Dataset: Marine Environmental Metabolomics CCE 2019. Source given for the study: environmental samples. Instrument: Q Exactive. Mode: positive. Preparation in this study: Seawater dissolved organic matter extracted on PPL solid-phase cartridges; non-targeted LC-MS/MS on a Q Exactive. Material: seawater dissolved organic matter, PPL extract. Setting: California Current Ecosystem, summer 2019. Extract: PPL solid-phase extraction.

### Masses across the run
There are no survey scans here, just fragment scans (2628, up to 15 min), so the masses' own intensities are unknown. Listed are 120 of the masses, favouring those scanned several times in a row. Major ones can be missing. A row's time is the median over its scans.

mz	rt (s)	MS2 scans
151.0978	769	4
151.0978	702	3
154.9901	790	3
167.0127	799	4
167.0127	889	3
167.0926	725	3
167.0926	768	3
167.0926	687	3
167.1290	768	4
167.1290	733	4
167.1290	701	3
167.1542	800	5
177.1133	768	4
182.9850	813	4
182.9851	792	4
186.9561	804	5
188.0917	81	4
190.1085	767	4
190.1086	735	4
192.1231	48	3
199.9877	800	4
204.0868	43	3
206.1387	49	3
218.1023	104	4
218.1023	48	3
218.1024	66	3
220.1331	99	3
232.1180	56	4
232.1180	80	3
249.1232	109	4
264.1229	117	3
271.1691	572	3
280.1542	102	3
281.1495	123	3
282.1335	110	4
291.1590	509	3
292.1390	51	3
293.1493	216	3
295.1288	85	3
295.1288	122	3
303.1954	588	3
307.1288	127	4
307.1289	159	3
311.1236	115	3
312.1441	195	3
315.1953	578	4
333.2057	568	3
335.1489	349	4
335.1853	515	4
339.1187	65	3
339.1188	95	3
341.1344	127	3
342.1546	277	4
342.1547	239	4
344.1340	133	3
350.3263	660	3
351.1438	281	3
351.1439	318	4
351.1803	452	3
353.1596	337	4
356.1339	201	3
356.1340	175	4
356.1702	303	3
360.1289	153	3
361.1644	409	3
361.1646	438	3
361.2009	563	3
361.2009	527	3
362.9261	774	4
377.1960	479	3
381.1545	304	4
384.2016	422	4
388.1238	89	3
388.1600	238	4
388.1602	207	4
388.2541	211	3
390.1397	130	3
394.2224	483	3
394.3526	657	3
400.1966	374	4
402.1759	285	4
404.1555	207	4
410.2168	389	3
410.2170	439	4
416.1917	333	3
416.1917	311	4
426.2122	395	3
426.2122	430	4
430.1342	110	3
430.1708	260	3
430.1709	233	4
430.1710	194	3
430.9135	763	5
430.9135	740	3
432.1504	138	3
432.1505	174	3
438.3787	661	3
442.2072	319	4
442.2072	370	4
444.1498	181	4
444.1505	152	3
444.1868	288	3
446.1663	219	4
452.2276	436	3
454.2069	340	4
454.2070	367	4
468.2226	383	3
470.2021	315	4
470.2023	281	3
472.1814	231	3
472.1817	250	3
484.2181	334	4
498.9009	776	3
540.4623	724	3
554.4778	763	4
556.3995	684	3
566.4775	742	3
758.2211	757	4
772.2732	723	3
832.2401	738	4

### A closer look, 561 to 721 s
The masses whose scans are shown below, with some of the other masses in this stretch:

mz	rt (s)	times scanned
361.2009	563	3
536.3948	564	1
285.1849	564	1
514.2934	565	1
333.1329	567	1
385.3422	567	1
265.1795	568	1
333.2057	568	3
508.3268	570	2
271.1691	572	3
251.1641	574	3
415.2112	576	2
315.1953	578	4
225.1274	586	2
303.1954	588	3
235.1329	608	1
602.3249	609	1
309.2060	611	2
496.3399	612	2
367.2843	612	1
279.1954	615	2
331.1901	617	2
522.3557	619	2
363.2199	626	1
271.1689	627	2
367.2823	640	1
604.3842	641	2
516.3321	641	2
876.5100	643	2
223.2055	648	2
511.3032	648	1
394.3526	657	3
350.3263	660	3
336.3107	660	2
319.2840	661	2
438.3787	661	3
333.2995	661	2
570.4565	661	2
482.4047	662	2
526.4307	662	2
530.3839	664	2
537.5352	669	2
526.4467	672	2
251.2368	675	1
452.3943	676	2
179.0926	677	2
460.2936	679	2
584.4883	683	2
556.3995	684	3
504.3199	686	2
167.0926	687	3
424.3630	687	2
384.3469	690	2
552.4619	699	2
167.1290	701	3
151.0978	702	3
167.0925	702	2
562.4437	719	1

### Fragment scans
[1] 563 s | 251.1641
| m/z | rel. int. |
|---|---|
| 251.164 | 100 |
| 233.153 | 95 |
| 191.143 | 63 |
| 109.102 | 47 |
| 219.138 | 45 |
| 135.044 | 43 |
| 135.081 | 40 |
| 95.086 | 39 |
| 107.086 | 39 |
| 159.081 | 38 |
Peaks explained: 233.153 C15H21O2+, 219.138 C14H19O2+, 191.143 C13H19O+, 135.081 C9H11O+, 135.044 C8H7O2+, 109.102 C8H13+. Likely formula C15H22O3 ([M+H]+, ion C15H23O3+).

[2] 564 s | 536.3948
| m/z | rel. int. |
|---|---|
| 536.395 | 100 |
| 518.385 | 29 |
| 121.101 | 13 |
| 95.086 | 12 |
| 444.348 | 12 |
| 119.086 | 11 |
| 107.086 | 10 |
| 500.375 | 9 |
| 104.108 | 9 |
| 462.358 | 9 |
Fragments: 518.385 C31H52NO5+, 121.101 C9H13+. The ion is C31H54NO6+.

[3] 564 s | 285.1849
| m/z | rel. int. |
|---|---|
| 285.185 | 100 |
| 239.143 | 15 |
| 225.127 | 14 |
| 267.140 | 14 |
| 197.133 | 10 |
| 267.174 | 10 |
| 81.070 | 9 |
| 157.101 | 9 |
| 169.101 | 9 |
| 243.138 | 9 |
Fragments: 239.143 C17H19O+, 197.133 C15H17+, 81.070 C6H9+. The ion is C19H25O2+.

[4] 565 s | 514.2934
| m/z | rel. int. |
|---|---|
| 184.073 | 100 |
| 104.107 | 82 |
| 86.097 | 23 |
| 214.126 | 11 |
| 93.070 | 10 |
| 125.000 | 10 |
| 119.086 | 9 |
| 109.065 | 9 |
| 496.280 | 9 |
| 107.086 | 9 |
Assigned ions: 184.073 C5H15NO4P+, 104.107 C5H14NO+, 86.097 C5H12N+. Fragments are those of a lysophosphatidylcholine. Mass fits LPC 18:5, C26H44NO7P, as [M+H]+. Double-bond position and branching are not determined.

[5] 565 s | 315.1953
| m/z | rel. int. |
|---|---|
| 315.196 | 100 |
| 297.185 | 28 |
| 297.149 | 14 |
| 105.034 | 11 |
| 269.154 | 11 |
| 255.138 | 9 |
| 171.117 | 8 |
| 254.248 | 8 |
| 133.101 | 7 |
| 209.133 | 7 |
Fragment formulas: 297.185 C20H25O2+, 269.154 C18H21O2+, 105.034 C7H5O+. The ion is C20H27O3+.

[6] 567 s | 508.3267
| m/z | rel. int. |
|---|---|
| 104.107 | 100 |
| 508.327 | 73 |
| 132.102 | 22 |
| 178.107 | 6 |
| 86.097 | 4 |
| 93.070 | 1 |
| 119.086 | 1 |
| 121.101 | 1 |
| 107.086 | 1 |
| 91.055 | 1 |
Fragments: 178.107 C7H16NO4+, 132.102 C6H14NO2+, 104.107 C5H14NO+, 86.097 C5H12N+. The ion is C28H46NO7+.

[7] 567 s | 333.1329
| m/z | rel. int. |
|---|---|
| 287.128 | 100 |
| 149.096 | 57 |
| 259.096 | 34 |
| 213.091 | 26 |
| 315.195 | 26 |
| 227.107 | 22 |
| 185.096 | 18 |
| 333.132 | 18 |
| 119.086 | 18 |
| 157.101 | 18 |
Assigned ions: 287.128 C17H19O4+, 259.096 C15H15O4+, 149.096 C10H13O+. Likely formula C18H20O6 ([M+H]+, ion C18H21O6+).

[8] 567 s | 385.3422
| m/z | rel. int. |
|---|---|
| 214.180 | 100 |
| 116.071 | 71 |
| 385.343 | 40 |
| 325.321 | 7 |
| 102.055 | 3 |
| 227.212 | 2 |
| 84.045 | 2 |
Peaks explained: 325.321 C20H41N2O+, 214.180 C12H24NO2+, 116.071 C5H10NO2+. Likely formula C22H44N2O3 ([M+H]+, ion C22H45N2O3+). Likely class: Organonitrogen compounds.

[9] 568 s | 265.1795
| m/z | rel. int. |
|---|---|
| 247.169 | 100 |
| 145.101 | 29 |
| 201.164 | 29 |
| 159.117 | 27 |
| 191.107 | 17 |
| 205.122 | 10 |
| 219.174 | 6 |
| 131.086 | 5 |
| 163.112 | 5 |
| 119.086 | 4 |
Fragment formulas: 247.169 C16H23O2+, 201.164 C15H21+, 191.107 C12H15O2+. Likely formula C16H24O3 ([M+H]+, ion C16H25O3+).

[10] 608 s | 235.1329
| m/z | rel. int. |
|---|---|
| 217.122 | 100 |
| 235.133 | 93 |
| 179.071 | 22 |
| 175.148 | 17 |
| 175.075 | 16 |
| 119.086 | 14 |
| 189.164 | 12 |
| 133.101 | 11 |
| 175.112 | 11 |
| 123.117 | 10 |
Fragment formulas: 217.122 C14H17O2+, 179.071 C10H11O3+, 175.075 C11H11O2+, 119.086 C9H11+. The ion is C14H19O3+.

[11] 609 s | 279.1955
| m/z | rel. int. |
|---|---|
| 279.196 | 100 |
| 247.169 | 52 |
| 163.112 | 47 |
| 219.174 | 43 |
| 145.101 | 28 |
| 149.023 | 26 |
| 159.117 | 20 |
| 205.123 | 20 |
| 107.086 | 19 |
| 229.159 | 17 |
Assigned product ions: 247.169 C16H23O2+, 219.174 C15H23O+, 205.123 C13H17O2+, 163.112 C11H15O+. The ion is C17H27O3+.

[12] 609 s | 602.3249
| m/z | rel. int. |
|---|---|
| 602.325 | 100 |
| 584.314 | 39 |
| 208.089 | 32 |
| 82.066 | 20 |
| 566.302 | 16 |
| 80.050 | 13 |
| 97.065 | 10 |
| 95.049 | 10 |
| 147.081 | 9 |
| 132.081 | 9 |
Peaks explained: 584.314 C33H39FN7O2+, 208.089 C10H11FN3O+, 82.066 C5H8N+. Formula only (level 4): C33H40FN7O3, [M+H]+.

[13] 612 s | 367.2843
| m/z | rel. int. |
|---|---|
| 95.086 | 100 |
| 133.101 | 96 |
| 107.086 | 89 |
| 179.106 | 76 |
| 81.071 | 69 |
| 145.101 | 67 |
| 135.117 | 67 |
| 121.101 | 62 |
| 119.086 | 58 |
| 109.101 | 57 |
Fragment formulas: 179.106 C11H15O2+, 107.086 C8H11+, 95.086 C7H11+. Likely formula C22H38O4 ([M+H]+, ion C22H39O4+).

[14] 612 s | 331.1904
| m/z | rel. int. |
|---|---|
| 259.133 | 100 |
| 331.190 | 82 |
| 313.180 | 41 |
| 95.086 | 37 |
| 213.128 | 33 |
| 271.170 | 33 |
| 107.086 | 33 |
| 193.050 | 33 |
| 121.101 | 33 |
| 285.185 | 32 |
Fragment formulas: 313.180 C20H25O3+, 259.133 C16H19O3+, 213.128 C15H17O+, 95.086 C7H11+. The ion is C20H27O4+.

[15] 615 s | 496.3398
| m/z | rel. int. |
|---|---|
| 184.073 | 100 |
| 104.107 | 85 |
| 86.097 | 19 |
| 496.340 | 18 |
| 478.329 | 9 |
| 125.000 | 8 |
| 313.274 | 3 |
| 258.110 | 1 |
Assigned ions: 184.073 C5H15NO4P+, 104.107 C5H14NO+. Fragments are those of a lysophosphatidylcholine. Mass fits LPC 16:0, C24H50NO7P, as [M+H]+. The spectrum gives chain length, not branching or attachment site.

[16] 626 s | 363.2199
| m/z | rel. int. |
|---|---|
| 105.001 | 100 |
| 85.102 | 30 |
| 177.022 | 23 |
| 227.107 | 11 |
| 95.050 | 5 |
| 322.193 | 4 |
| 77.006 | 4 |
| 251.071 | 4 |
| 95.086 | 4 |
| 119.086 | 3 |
Fragments: 177.022 C6H9O4S+, 105.001 C3H5O2S+, 95.050 C6H7O+, 85.102 C6H13+. Likely formula C18H34O5S ([M+H]+, ion C18H35O5S+). Likely class: Carboxylic acids and derivatives.
Structure candidates for C18H34O5S [M+H]+, most likely first:
CCCCCCCCCCCCOC(=O)CCS(=O)CCC(=O)O (in silico): 0.12
none of these: 0.88

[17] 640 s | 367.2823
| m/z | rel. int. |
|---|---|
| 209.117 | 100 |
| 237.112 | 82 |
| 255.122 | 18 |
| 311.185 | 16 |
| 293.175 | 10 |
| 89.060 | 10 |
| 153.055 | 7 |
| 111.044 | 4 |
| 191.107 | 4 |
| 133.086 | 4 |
Low-mass fragments fit 153.055 C8H9O3+, 89.060 C4H9O2+. No confident formula. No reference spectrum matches.

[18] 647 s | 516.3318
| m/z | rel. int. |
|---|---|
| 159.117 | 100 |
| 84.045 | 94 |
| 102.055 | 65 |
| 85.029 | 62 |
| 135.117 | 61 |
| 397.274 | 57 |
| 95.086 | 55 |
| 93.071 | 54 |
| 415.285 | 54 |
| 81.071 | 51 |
Assigned product ions: 102.055 C4H8NO2+, 84.045 C4H6NO+. The ion is C30H46NO6+.

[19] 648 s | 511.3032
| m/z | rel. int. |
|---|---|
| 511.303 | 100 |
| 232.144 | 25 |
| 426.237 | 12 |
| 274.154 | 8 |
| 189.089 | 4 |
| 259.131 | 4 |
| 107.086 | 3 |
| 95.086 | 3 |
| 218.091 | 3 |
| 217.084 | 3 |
Likely formula C29H44O6 ([M+Na]+, ion C29H44NaO6+). Another ion of the same compound would help confirm this.

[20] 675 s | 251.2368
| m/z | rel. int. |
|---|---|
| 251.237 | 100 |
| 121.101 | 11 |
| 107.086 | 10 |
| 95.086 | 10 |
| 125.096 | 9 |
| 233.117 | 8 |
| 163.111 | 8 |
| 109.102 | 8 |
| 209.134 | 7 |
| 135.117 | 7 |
Peaks explained: 121.101 C9H13+, 107.086 C8H11+, 95.086 C7H11+. The ion is C17H31O+.
Structure candidates for C17H30O [M+H]+, most likely first:
1-(5-methyl-2-propan-2-ylcyclohexyl)hept-3-en-2-one, CCCC=CC(=O)CC1CC(C)CCC1C(C)C: 0.11
3-methylcyclohexadec-5-en-1-one, CC1CC=CCCCCCCCCCCC(=O)C1: 0.09
4-[2-(4-propylcyclohexyl)ethyl]cyclohexan-1-one, CCCC1CCC(CCC2CCC(=O)CC2)CC1: 0.08
4-(4-pentylcyclohexyl)cyclohexan-1-one, CCCCCC1CCC(C2CCC(=O)CC2)CC1: 0.04
none of these: 0.68

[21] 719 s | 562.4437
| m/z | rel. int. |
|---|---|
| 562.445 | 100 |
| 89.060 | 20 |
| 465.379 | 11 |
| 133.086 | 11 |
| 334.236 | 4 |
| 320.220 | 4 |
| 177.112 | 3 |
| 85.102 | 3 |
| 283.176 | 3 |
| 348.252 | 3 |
Likely formula C32H61NO5 ([M+Na]+, ion C32H61NNaO5+). Another ion of the same compound would help confirm this.

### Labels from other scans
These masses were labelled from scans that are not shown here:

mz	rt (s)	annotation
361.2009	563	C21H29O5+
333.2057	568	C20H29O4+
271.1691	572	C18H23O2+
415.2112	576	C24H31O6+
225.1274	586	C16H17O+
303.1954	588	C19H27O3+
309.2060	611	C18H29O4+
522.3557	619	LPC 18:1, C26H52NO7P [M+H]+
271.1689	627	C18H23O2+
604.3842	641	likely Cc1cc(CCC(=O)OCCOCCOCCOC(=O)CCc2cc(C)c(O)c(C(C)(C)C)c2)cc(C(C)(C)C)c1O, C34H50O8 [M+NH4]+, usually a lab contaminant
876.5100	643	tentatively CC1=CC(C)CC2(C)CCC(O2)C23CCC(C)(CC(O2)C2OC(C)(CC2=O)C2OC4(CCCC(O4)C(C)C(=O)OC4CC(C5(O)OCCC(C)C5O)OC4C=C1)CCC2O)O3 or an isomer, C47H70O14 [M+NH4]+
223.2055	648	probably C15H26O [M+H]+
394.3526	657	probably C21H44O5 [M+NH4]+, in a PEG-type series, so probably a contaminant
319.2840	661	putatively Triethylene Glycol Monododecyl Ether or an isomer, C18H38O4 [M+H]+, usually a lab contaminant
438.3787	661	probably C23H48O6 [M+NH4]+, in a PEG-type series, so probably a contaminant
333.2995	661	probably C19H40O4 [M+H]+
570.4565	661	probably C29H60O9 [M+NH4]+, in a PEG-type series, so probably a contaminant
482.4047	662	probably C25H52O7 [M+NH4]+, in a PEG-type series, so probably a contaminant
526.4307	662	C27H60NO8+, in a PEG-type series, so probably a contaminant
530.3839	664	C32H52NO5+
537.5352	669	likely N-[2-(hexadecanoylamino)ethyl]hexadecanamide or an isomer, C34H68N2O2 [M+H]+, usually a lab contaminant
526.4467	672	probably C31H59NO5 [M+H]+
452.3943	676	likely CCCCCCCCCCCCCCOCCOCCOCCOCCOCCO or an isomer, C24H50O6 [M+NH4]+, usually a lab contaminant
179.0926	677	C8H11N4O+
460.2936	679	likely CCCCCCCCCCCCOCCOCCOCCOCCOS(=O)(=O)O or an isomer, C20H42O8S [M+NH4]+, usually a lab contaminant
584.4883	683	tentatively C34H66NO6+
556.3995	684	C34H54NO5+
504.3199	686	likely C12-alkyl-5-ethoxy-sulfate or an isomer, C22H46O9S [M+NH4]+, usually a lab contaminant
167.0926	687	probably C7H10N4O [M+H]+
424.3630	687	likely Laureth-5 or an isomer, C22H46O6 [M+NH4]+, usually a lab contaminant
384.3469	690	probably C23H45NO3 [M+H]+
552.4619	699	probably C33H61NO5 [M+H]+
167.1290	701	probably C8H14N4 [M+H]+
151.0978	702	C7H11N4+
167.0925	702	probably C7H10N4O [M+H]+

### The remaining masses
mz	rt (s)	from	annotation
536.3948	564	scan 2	C31H54NO6+
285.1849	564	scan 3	C19H25O2+
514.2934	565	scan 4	LPC 18:5, C26H44NO7P [M+H]+
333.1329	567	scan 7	probably C18H20O6 [M+H]+
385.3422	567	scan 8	probably C22H44N2O3 [M+H]+
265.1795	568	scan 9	probably C16H24O3 [M+H]+
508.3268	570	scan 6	C28H46NO7+
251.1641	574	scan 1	probably C15H22O3 [M+H]+
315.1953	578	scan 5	C20H27O3+
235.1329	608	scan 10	C14H19O3+
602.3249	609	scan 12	probably C33H40FN7O3 [M+H]+
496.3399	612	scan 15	LPC 16:0, C24H50NO7P [M+H]+
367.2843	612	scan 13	probably C22H38O4 [M+H]+
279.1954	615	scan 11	C17H27O3+
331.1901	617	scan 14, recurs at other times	C20H27O4+ (perhaps background, or a peak's tail)
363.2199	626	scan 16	probably C18H34O5S [M+H]+
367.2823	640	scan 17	unlabelled
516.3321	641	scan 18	C30H46NO6+
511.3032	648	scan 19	probably C29H44O6 [M+Na]+
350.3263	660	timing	probably [M+NH4]+ of the molecule that gives 333.2995 (C19H40O4)
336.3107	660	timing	probably [M+NH4]+ of the molecule that gives 319.2840 (putatively Triethylene Glycol Monododecyl Ether or an isomer), usually a lab contaminant
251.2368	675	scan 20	C17H31O+
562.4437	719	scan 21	probably C32H61NO5 [M+Na]+

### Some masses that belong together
- At 661 s, 2 masses probably come from one molecule, putatively Triethylene Glycol Monododecyl Ether or an isomer (C18H38O4), usually a lab contaminant: 319.2840 [M+H]+ and 336.3107 [M+NH4]+.
- At 661 s, 2 masses probably come from one molecule, C19H40O4: 333.2995 [M+H]+ and 350.3263 [M+NH4]+.